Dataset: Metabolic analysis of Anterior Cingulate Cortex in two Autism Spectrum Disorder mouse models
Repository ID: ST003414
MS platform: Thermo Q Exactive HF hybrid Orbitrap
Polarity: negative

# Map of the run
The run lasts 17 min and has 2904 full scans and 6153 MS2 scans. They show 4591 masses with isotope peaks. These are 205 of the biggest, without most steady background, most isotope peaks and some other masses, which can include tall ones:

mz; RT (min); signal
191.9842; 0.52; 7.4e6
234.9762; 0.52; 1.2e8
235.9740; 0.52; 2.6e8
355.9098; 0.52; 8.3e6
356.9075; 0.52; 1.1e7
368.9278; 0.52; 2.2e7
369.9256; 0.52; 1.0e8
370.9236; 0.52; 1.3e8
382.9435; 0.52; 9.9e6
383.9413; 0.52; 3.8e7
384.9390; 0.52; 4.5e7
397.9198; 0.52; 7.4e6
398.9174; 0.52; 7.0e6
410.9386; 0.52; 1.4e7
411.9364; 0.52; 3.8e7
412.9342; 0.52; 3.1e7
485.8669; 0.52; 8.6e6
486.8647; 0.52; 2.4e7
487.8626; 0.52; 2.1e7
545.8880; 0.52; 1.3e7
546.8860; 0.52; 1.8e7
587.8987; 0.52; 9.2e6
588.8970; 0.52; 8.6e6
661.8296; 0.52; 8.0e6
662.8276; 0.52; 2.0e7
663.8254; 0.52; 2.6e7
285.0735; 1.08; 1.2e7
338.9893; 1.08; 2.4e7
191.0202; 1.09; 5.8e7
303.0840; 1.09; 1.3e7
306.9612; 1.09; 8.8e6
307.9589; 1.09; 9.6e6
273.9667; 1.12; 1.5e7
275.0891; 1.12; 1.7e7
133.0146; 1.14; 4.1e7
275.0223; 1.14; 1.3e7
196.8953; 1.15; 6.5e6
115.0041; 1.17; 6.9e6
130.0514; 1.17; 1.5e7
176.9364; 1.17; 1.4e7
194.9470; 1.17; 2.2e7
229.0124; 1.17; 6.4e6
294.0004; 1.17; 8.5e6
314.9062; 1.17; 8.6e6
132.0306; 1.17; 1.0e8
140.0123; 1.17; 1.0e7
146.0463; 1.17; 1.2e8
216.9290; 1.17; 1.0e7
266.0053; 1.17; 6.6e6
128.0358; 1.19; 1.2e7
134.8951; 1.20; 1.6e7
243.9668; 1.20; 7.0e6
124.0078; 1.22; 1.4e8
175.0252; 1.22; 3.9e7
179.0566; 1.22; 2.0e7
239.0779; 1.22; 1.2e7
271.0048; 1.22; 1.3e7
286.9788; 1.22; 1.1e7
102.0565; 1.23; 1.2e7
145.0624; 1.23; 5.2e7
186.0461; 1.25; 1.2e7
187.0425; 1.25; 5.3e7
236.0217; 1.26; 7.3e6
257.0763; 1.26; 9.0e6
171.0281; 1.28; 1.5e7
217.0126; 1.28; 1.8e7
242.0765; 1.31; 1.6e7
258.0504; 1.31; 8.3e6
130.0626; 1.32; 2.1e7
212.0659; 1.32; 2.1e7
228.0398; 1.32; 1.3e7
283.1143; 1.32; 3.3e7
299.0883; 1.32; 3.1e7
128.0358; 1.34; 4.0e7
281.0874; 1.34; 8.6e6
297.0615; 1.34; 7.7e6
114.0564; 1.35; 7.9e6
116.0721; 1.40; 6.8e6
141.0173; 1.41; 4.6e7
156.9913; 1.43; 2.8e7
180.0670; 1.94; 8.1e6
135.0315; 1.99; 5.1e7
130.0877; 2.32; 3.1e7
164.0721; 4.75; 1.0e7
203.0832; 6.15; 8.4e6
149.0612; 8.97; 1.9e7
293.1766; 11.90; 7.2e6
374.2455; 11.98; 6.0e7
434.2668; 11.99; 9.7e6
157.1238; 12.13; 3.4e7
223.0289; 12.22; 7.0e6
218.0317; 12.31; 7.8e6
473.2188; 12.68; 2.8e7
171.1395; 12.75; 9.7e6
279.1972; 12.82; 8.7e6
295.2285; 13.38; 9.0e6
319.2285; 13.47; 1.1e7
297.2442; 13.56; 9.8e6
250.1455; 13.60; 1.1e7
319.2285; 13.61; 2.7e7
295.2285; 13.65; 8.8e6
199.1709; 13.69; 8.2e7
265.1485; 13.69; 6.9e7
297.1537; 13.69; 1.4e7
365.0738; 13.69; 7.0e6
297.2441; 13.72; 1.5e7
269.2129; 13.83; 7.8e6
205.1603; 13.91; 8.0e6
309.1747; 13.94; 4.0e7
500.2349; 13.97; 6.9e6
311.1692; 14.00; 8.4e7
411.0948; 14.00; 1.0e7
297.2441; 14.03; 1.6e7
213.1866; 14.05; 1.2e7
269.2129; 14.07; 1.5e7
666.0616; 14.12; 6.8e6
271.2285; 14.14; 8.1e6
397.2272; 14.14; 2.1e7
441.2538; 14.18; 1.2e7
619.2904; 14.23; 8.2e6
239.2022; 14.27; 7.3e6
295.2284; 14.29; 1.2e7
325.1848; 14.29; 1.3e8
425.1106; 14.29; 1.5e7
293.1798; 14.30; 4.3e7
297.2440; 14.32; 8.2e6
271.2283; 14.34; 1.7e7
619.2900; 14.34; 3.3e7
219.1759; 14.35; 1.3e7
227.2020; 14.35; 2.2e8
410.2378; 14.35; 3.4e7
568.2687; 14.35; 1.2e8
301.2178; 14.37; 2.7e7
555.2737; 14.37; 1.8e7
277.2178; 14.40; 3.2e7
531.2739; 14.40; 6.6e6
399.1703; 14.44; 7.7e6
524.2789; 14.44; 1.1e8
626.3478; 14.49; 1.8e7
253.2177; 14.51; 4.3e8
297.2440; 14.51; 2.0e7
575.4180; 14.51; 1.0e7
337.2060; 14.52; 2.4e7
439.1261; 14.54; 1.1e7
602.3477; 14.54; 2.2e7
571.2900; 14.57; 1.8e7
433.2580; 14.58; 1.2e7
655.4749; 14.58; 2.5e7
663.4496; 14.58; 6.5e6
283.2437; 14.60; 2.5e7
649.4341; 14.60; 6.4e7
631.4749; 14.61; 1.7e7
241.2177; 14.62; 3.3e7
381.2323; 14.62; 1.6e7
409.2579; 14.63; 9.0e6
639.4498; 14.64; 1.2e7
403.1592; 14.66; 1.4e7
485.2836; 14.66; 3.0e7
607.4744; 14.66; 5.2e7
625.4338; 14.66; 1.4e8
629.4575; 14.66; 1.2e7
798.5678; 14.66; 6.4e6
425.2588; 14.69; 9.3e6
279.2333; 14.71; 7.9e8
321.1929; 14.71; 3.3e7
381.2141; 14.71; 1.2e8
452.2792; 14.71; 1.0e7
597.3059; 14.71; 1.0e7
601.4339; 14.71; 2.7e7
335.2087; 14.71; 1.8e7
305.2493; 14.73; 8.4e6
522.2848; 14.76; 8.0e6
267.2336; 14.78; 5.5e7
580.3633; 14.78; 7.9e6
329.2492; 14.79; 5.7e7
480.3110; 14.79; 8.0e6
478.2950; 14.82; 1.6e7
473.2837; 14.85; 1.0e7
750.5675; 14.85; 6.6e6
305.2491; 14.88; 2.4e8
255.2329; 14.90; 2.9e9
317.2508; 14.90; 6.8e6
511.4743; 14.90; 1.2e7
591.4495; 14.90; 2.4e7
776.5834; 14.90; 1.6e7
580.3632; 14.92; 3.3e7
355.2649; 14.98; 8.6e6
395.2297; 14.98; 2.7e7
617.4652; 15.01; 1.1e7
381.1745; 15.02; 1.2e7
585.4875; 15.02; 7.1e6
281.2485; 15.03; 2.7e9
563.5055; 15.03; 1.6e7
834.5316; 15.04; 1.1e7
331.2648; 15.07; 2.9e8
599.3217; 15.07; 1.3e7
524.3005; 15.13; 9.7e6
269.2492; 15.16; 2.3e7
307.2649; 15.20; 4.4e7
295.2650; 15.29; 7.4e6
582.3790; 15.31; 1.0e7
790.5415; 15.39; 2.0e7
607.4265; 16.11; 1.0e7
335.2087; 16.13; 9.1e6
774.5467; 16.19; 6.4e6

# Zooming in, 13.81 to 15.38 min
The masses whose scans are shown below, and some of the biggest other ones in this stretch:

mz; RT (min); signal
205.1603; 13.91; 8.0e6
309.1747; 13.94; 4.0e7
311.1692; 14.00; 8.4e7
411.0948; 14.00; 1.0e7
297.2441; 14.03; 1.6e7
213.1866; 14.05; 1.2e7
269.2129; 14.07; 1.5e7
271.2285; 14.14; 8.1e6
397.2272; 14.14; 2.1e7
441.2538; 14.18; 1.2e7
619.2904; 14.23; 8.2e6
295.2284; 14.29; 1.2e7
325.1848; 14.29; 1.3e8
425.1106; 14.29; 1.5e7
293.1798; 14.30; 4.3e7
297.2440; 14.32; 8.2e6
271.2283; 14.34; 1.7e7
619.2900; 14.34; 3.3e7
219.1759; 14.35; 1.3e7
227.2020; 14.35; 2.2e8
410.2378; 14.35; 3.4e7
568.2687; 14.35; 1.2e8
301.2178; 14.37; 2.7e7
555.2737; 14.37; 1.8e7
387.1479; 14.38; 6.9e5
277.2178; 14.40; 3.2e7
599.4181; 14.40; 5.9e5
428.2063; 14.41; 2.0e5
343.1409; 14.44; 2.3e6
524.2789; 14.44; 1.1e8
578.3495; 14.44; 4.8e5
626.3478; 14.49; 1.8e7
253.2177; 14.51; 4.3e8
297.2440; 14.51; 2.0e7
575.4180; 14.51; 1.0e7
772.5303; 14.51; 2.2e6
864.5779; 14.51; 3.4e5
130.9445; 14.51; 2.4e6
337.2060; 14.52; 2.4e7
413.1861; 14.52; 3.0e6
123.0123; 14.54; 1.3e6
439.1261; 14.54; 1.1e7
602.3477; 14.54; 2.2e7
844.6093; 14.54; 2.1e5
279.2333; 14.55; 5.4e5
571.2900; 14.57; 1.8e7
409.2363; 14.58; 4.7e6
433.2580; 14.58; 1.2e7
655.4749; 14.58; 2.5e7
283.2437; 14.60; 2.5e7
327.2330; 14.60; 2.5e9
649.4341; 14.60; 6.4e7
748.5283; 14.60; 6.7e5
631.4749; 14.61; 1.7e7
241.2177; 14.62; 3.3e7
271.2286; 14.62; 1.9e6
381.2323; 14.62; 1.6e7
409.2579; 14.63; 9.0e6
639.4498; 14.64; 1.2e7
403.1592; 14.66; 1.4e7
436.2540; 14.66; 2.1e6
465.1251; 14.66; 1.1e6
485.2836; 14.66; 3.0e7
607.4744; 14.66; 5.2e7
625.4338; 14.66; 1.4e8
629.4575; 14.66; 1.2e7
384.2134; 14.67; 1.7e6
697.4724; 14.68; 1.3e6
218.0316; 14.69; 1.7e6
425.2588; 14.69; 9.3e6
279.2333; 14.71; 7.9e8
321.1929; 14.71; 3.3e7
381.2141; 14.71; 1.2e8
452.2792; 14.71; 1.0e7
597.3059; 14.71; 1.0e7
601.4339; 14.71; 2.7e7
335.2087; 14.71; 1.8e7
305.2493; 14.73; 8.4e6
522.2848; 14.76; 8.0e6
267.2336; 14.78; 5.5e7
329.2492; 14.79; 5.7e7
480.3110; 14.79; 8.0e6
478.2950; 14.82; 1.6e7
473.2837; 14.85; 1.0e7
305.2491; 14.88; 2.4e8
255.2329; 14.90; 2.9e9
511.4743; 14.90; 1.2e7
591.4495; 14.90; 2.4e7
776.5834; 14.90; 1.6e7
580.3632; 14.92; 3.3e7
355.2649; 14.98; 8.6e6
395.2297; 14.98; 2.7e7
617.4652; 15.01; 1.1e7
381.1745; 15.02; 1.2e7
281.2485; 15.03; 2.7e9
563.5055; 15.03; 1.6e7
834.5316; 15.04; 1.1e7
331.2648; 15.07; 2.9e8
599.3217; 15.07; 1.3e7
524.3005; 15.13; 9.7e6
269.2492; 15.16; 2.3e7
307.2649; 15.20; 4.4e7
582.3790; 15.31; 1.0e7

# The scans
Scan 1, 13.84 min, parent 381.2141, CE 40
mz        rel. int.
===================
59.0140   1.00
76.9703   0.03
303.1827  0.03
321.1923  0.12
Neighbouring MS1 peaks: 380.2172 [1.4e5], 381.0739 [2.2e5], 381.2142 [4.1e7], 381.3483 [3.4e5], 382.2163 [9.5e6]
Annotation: Level 4: C17H33O9-.
Peaks: 59.0140: C2H3O2-; 321.1923: C15H29O7- (loss of C2H4O2)

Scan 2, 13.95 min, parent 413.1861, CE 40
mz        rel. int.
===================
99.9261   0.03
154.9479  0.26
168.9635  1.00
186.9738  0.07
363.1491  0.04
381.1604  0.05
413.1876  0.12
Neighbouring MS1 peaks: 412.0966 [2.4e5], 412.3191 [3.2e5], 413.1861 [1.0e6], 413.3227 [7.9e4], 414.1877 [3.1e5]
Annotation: Ranked ion formulas (unconfirmed): C17H33O9S- 0.21.

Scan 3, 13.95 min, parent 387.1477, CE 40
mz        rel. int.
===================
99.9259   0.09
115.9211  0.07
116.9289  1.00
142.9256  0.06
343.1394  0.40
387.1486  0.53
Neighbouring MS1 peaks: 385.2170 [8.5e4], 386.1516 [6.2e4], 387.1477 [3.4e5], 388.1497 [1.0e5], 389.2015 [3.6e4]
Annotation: Likely iron adduct ion: FeC17H31O6-.

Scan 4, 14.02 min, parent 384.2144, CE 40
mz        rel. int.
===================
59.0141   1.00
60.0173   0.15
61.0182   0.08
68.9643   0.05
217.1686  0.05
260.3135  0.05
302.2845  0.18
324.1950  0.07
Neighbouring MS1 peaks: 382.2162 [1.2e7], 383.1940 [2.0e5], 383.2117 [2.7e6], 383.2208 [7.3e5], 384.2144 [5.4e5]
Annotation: Ranked ion formulas (unconfirmed): C18H30N3O6- 0.15.

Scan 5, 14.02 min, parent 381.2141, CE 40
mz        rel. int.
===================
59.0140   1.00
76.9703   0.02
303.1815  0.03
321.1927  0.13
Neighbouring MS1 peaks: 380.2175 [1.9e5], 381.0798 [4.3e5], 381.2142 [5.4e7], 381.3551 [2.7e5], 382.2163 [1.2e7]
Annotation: Formula only (level 4): ion C17H33O9-; adduct uncertain.
Peaks: 59.0140: C2H3O2-; 321.1927: C15H29O7- (loss of C2H4O2)

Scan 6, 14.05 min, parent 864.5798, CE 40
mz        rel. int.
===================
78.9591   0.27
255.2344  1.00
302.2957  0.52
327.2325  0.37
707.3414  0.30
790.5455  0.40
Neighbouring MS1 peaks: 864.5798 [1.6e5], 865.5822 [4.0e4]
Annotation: phosphatidylcholine; PC 16:0_22:6; C46H80NO8P; [M+CH3COO]-. Double-bond positions are not determined.
Peaks: 78.9591: O3P-; 255.2344: C16H31O2-; 327.2325: C15H36O5P-

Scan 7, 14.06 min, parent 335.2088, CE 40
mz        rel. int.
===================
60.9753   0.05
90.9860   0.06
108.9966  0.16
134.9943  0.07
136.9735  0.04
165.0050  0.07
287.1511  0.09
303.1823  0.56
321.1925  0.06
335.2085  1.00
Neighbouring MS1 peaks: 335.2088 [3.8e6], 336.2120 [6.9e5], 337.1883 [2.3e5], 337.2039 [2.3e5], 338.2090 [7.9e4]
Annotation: Ranked ion formulas (unconfirmed): C16H31O7- 0.87. If right, neutral C16H32O7, [M-H]-. If C16H31O7-: fragment formulas: 321.1925 C15H29O7-, 303.1823 C15H27O6-, 287.1511 C14H23O6-, 165.0050 C4H5O7-, 134.9943 C3H3O6-. Mass differences fit CH4O to 303.1823.

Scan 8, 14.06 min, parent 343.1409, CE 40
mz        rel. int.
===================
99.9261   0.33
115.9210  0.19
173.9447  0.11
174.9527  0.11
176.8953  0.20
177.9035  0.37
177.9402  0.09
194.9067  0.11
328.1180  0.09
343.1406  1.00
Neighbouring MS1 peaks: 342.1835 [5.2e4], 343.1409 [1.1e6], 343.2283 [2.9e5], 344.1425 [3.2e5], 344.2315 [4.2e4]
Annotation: Reads as metal adduct ion.

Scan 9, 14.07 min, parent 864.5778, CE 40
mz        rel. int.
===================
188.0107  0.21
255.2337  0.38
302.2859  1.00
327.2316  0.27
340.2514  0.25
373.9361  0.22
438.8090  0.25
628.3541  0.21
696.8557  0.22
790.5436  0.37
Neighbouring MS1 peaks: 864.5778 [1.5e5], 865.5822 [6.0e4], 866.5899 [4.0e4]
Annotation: Tentatively the lipid PE 42:6 (C47H82NO8P, [M+HCOO]-).
Peaks: 255.2337: C16H31O2-; 302.2859: C21H36N-; 327.2316: C15H36O5P-; 790.5436: C45H77NO8P- (loss of C3H6O2)

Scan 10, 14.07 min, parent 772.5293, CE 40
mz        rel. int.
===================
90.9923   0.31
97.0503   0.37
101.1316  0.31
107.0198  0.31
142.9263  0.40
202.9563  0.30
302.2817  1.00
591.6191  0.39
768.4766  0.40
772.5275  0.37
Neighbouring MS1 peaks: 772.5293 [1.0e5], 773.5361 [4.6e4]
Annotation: Tentative composition C45H75NO7P-. A better scan would help confirm this. Much of the strong signal is not assigned to this ion.

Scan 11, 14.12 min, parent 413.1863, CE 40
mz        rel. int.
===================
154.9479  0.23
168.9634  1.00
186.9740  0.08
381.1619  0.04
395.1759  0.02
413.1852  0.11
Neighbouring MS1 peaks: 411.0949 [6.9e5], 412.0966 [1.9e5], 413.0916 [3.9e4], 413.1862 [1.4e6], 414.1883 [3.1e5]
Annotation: Ranked ion formulas (unconfirmed): C17H33O9S- 0.20.

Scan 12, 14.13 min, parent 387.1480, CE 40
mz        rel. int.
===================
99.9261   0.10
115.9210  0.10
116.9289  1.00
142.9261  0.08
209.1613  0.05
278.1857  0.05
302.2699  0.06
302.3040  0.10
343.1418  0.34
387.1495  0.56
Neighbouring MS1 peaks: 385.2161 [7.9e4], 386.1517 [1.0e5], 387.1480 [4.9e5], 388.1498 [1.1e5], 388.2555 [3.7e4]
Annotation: Likely iron adduct ion: FeC17H31O6-.

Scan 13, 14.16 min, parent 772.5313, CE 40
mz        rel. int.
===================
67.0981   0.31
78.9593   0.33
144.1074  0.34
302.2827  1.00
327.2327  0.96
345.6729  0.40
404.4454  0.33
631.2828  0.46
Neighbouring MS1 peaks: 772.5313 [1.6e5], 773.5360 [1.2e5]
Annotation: Tentative composition C45H75NO7P-. A better scan would help confirm this.

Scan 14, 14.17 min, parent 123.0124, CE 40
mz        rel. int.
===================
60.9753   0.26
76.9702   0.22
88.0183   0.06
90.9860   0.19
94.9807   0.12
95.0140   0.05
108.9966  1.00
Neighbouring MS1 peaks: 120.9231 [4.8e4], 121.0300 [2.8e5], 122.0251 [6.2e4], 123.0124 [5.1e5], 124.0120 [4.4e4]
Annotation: Tentative composition C3H7O3S-.
Peaks: 60.9753: CHOS- (loss of C2H6O2); 76.9702: CHO2S- (loss of C2H6O); 90.9860: C2H3O2S- (loss of CH4O); 94.9807: CH3O3S- (loss of C2H4); 108.9966: C2H5O3S- (loss of CH2)

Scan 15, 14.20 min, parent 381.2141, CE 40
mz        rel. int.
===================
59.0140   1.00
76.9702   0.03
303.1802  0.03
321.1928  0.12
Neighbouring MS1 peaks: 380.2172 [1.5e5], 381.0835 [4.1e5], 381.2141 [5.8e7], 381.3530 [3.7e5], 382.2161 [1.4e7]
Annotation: Ranked ion formulas (unconfirmed): C17H33O9- 0.81. If C17H33O9-: assigned product ions: 321.1928 C15H29O7-, 59.0140 C2H3O2-. Mass differences fit C2H4O2 to 321.1928.

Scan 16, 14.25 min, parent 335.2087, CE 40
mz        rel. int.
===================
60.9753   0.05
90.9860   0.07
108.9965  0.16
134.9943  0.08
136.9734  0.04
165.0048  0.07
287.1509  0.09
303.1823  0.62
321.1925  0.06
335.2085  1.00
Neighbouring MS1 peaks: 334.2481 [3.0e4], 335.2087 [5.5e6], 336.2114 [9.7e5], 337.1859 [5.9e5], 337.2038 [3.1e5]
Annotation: Ranked ion formulas (unconfirmed): C16H31O7- 0.87. If right, neutral C16H32O7, [M-H]-. If C16H31O7-: assigned ions: 321.1925 C15H29O7-, 303.1823 C15H27O6-, 287.1509 C14H23O6-, 165.0048 C4H5O7-, 134.9943 C3H3O6-. Mass differences fit CH4O to 303.1823.

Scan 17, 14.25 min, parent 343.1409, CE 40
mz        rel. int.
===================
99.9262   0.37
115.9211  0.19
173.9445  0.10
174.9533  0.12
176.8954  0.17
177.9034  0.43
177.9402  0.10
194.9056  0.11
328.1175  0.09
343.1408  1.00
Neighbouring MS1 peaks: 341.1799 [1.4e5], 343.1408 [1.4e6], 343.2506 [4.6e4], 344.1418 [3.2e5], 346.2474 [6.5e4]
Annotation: Reads as metal adduct ion.

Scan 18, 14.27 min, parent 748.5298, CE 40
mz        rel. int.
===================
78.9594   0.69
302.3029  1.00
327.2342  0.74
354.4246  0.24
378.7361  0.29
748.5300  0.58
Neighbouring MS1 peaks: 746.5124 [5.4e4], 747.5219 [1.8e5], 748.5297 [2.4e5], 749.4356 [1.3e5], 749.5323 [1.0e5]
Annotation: Tentative composition C43H75NO7P-.

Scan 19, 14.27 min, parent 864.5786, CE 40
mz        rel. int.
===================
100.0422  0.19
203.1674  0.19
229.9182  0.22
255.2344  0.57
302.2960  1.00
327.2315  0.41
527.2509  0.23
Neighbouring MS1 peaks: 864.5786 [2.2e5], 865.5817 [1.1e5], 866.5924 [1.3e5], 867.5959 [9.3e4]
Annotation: Tentative composition C48H83NO10P-.

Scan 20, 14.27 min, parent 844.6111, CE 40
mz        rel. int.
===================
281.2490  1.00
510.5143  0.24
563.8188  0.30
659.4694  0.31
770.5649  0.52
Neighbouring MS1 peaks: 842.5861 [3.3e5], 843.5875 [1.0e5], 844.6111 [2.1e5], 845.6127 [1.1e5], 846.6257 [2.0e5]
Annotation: Probably PS 40:1, C46H88NO10P, as [M-H]-.
Peaks: 281.2490: C18H33O2-; 659.4694: C36H68O8P-

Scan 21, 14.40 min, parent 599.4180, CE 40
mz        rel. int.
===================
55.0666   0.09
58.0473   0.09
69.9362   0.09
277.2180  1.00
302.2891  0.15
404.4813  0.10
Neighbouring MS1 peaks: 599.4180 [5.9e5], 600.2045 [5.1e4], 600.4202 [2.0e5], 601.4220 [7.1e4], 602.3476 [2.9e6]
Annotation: Ranked ion formulas (unconfirmed): C33H59O9- 0.29.

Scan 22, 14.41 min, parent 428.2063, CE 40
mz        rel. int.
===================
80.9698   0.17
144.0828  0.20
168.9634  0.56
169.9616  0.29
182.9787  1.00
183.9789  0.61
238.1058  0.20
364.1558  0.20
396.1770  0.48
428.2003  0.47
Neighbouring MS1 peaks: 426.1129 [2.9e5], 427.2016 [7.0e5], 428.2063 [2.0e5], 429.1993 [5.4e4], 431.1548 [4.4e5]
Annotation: Ranked ion formulas (unconfirmed): C17H35NO9P- 0.53.

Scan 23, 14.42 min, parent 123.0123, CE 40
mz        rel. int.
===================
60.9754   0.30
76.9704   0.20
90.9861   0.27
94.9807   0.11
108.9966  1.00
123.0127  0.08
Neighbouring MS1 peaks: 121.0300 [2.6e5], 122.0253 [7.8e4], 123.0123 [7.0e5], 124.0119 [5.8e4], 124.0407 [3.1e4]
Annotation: Tentative composition C3H7O3S-.
Peaks: 60.9754: CHOS- (loss of C2H6O2); 76.9704: CHO2S- (loss of C2H6O); 90.9861: C2H3O2S- (loss of CH4O); 94.9807: CH3O3S- (loss of C2H4); 108.9966: C2H5O3S- (loss of CH2); 123.0127: precursor

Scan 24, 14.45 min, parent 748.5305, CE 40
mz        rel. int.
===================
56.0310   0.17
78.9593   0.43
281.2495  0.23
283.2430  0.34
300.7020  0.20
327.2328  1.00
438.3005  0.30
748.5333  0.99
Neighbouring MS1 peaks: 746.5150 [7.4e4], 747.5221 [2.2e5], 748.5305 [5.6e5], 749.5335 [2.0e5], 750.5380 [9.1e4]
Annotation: Tentatively the lipid PE O-38:6 (C43H76NO7P, [M-H]-).
Peaks: 78.9593: O3P-; 281.2495: C18H33O2-; 283.2430: C21H31-; 327.2328: C22H31O2-; 438.3005: C21H45NO6P-; 748.5333: precursor

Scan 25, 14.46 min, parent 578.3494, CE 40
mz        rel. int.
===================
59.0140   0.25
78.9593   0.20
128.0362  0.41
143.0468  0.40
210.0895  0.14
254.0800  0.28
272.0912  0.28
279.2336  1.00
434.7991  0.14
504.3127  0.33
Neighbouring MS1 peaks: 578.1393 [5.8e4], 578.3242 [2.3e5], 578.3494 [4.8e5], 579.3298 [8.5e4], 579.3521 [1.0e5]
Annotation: Probably LPC 18:2, C26H50NO7P, as [M+CH3COO]-. A better scan would help confirm this.
Peaks: 59.0140: C2H3O2-; 78.9593: O3P-; 128.0362: C5H6NO3-; 210.0895: C11H14O4-•; 254.0800: C8H17NO6P-; 272.0912: C8H19NO7P-; 279.2336: C18H31O2-

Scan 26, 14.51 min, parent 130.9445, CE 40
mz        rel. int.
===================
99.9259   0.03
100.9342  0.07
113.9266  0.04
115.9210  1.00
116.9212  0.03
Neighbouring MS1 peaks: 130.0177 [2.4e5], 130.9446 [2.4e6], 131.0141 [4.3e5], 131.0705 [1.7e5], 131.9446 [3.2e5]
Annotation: Reads as inorganic or metal-containing ion.

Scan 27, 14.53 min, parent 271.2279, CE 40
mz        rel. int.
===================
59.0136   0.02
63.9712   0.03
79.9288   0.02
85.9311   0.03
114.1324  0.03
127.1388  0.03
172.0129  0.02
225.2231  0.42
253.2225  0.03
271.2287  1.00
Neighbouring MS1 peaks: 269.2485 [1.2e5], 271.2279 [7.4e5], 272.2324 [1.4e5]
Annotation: Tentative composition C16H31O3-.
Peaks: 59.0136: C2H3O2-; 225.2231: C15H29O- (loss of CH2O2); 271.2287: precursor

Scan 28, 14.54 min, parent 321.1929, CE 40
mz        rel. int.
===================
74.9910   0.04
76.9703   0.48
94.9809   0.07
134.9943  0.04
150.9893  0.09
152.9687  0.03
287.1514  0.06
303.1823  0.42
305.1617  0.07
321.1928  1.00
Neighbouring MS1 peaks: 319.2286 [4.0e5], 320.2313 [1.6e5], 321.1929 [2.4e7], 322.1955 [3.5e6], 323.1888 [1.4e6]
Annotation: This mass peaks at the same time as that of scan 1, whose fragments include this mass, so it may be a piece broken off in the ion source. Going by this scan only: Tentative composition C15H29O7-. This ion alone may not settle the call.
Peaks: 134.9943: C3H3O6-; 287.1514: C14H23O6-; 303.1823: C15H27O6- (loss of H2O); 305.1617: C14H25O7- (loss of CH4); 321.1928: precursor

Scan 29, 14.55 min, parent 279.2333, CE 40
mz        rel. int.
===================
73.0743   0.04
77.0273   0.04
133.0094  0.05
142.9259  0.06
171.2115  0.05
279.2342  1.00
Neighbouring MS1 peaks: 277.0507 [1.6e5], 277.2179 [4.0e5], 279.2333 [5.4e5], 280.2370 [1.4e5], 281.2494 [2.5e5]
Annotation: Tentative composition C18H31O2-. May be an in-source fragment.

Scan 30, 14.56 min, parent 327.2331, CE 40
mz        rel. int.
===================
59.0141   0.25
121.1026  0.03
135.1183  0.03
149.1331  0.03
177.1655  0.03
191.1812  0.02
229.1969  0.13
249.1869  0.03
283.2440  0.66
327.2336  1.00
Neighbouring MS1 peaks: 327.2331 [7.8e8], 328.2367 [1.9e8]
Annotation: FA 22:6, C22H32O2, [M-H]- (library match). Double-bond position and branching are not determined.
Peaks: 59.0141: C2H3O2-; 121.1026: C9H13-; 135.1183: C10H15-; 149.1331: C11H17-; 177.1655: C13H21-; 191.1812: C14H23-; 229.1969: C17H25- (loss of C5H6O2); 249.1869: C16H25O2- (loss of C6H6); 283.2440: C21H31- (loss of CO2); 327.2336: precursor

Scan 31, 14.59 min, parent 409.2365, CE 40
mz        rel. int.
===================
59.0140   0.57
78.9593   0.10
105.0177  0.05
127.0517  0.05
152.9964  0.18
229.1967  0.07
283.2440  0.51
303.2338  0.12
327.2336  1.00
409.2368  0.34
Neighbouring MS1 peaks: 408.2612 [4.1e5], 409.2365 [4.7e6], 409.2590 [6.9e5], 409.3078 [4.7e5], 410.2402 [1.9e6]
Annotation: Appears at about the same time as scan 30, and together they fit one molecule, C22H32O2, as [M-H]- there and [M-H+CH3COONa]- here. From this scan alone: Ion formula C19H38O7P-; adduct and structure open. A better scan would help confirm this.

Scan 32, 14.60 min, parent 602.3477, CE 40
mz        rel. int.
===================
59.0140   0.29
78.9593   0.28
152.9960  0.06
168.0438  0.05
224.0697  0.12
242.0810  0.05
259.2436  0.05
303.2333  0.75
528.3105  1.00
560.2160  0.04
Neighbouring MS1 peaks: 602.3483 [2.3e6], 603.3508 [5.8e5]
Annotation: Tentative composition C30H53NO9P-.
Peaks: 59.0140: C2H3O2-; 78.9593: O3P-; 152.9960: C3H6O5P-; 168.0438: C4H11NO4P-; 224.0697: C7H15NO5P-; 242.0810: C7H17NO6P-; 259.2436: C19H31-; 303.2333: C20H31O2-; 528.3105: C27H47NO7P- (loss of C3H6O2)

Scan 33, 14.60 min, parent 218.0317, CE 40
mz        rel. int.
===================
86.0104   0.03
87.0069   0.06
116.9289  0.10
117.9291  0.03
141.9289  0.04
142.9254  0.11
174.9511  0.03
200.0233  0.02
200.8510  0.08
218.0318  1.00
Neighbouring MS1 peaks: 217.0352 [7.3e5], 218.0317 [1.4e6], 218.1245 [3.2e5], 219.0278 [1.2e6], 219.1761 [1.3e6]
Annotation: Reads as inorganic or metal-containing ion.

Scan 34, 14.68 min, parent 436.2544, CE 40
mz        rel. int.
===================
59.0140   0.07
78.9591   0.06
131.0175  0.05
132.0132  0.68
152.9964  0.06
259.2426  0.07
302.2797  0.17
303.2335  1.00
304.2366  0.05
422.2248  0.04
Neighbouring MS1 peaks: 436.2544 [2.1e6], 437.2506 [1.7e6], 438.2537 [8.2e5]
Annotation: Tentative composition C21H40O7P-. What was isolated is the M+1 isotope of that ion.

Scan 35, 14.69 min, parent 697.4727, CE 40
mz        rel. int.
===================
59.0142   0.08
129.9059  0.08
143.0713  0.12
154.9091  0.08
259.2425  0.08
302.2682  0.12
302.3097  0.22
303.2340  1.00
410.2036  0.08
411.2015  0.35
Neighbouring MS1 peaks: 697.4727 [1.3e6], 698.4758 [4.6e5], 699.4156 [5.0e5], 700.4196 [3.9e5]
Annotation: No annotation.

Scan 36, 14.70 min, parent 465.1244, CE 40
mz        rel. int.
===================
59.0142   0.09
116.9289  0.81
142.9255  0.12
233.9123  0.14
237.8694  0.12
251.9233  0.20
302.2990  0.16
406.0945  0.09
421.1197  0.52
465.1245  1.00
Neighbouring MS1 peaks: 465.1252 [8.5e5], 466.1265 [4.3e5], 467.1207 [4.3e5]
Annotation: No annotation.

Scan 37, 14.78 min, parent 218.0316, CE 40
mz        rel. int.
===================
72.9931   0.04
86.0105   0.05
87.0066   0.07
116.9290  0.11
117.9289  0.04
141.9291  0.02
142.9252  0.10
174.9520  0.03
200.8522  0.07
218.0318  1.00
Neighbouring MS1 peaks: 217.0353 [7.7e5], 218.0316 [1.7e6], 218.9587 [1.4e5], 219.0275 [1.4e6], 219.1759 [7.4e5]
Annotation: Reads as inorganic or metal-containing ion.

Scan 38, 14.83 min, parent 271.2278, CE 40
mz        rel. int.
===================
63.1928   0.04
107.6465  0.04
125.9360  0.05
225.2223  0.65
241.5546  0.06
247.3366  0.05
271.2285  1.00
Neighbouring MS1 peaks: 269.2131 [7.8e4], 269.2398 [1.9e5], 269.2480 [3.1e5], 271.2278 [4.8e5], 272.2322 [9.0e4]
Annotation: Ion formula C16H31O3-; adduct and structure open. A better scan would help confirm this.
Peaks: 225.2223: C15H29O- (loss of CH2O2); 271.2285: precursor

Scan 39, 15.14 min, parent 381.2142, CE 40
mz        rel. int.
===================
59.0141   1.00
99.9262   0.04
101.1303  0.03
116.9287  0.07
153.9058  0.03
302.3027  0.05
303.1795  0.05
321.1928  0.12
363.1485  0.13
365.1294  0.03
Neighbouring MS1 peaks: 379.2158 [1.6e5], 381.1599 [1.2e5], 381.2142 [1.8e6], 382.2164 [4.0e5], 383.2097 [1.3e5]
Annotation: Tentative composition C17H33O9-. A better scan would help confirm this.
Peaks: 59.0141: C2H3O2-; 321.1928: C15H29O7- (loss of C2H4O2)

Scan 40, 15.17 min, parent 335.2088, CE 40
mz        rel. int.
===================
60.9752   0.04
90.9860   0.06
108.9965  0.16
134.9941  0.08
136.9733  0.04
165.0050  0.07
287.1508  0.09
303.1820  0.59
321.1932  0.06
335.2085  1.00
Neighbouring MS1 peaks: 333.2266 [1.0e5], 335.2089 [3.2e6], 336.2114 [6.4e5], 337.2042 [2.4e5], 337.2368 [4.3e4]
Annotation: Tentative composition C16H31O7-. This ion alone may not settle the call.
Peaks: 134.9941: C3H3O6-; 165.0050: C4H5O7-; 287.1508: C14H23O6-; 303.1820: C15H27O6- (loss of CH4O); 321.1932: C15H29O7- (loss of CH2); 335.2085: precursor

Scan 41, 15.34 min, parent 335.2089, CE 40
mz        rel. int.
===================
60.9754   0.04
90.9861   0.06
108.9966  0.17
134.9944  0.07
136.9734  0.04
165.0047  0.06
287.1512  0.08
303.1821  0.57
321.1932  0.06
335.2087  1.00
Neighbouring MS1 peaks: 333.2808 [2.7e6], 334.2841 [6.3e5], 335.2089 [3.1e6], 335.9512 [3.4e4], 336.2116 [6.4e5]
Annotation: Tentative composition C16H31O7-. This ion alone may not settle the call.
Peaks: 134.9944: C3H3O6-; 165.0047: C4H5O7-; 287.1512: C14H23O6-; 303.1821: C15H27O6- (loss of CH4O); 321.1932: C15H29O7- (loss of CH2); 335.2087: precursor

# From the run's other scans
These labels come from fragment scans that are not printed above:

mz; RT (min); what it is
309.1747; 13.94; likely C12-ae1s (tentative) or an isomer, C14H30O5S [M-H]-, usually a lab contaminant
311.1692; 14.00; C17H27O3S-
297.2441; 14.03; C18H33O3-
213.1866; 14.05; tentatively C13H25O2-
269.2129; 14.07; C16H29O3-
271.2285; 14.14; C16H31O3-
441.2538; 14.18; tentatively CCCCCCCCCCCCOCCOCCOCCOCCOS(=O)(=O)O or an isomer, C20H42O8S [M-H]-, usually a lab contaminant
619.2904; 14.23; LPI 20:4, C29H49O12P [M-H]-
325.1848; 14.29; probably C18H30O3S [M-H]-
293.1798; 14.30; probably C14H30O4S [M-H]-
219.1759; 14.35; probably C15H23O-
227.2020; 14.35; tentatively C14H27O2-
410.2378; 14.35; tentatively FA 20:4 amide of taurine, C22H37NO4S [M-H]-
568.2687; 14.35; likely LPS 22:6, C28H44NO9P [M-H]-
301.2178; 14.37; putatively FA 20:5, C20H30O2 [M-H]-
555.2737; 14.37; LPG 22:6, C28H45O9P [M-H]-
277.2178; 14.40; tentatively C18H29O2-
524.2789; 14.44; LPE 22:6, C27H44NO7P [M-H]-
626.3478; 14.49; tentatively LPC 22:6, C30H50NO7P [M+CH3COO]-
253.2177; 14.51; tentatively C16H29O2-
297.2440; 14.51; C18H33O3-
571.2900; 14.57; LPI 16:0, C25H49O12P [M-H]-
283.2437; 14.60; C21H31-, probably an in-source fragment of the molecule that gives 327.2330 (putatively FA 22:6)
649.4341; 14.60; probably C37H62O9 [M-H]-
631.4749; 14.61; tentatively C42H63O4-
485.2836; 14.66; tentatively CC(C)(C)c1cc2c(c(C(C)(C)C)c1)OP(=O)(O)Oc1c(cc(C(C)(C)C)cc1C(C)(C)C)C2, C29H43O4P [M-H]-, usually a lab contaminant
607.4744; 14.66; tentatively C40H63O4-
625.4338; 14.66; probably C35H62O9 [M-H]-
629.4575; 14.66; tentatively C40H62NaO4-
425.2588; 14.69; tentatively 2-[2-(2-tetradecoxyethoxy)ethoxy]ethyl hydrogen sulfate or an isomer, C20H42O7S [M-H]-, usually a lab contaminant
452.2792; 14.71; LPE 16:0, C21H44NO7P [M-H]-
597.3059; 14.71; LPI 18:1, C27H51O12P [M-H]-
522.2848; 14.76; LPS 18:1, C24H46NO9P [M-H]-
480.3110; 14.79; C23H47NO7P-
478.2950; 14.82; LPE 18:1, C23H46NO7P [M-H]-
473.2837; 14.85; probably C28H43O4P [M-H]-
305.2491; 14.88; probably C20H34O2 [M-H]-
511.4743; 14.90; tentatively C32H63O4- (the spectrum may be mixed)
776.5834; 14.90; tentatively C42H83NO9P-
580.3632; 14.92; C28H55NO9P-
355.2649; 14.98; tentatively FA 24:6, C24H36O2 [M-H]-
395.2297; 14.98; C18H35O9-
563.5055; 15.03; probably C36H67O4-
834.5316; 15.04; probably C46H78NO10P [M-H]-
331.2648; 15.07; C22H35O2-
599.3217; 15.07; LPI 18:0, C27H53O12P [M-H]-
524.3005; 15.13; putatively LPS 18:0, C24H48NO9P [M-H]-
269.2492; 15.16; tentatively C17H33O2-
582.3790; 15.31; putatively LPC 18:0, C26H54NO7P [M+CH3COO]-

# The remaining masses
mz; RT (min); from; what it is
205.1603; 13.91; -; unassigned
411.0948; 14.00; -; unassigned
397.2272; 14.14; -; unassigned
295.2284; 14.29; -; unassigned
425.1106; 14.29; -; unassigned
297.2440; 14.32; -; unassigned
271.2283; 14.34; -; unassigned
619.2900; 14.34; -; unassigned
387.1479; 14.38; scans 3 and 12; probably an iron adduct ion
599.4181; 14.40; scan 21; unassigned
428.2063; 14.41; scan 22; unassigned
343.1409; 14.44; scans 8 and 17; probably a metal adduct ion
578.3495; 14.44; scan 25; likely LPC 18:2, C26H50NO7P [M+CH3COO]-
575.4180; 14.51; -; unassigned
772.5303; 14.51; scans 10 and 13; tentatively C45H75NO7P- (the spectrum may be mixed)
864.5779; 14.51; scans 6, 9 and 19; PC 16:0_22:6, C46H80NO8P [M+CH3COO]-
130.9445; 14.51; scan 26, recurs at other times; probably an inorganic or metal-containing ion (perhaps background, or a peak's tail)
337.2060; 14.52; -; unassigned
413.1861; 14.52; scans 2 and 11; unassigned
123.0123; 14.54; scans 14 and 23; tentatively C3H7O3S-
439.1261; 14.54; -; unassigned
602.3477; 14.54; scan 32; tentatively C30H53NO9P-
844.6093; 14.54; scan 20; likely PS 40:1, C46H88NO10P [M-H]-
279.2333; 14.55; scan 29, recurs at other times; tentatively C18H31O2- (perhaps background, or a peak's tail)
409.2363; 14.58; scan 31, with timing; probably C19H38O7P-, though it may just be [M-H+CH3COONa]- of the molecule that gives 327.2330 (putatively FA 22:6)
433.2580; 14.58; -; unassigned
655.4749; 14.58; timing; probably [2M-H]- of the molecule that gives 327.2330 (putatively FA 22:6)
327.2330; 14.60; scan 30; putatively FA 22:6, C22H32O2 [M-H]-
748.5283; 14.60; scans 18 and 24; tentatively PE O-38:6, C43H76NO7P [M-H]-
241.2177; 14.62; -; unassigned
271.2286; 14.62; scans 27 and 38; tentatively C16H31O3-
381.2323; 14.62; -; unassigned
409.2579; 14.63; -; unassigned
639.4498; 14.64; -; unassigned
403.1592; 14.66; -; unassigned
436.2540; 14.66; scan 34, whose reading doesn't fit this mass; unassigned
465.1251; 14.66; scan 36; unassigned
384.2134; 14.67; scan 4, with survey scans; probably an isotope peak of 381.2141
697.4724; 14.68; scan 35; unassigned
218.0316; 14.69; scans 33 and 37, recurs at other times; probably an inorganic or metal-containing ion (perhaps background, or a peak's tail)
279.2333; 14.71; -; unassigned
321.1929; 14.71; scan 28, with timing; C15H29O7-, probably an in-source fragment of the molecule that gives 381.2141 (C17H33O9-)
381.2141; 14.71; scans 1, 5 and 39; C17H33O9-
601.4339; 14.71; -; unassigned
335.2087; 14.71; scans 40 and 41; tentatively C16H31O7-
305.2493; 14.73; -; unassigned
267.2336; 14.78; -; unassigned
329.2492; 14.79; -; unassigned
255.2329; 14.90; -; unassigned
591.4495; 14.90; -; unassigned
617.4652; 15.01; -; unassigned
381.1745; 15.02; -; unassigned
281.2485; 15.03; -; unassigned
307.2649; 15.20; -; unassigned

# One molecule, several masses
- At 14.60 min, 3 masses probably come from one molecule, putatively FA 22:6 (C22H32O2): 327.2330 [M-H]-, 655.4749 [2M-H]- and 283.2437 fragment.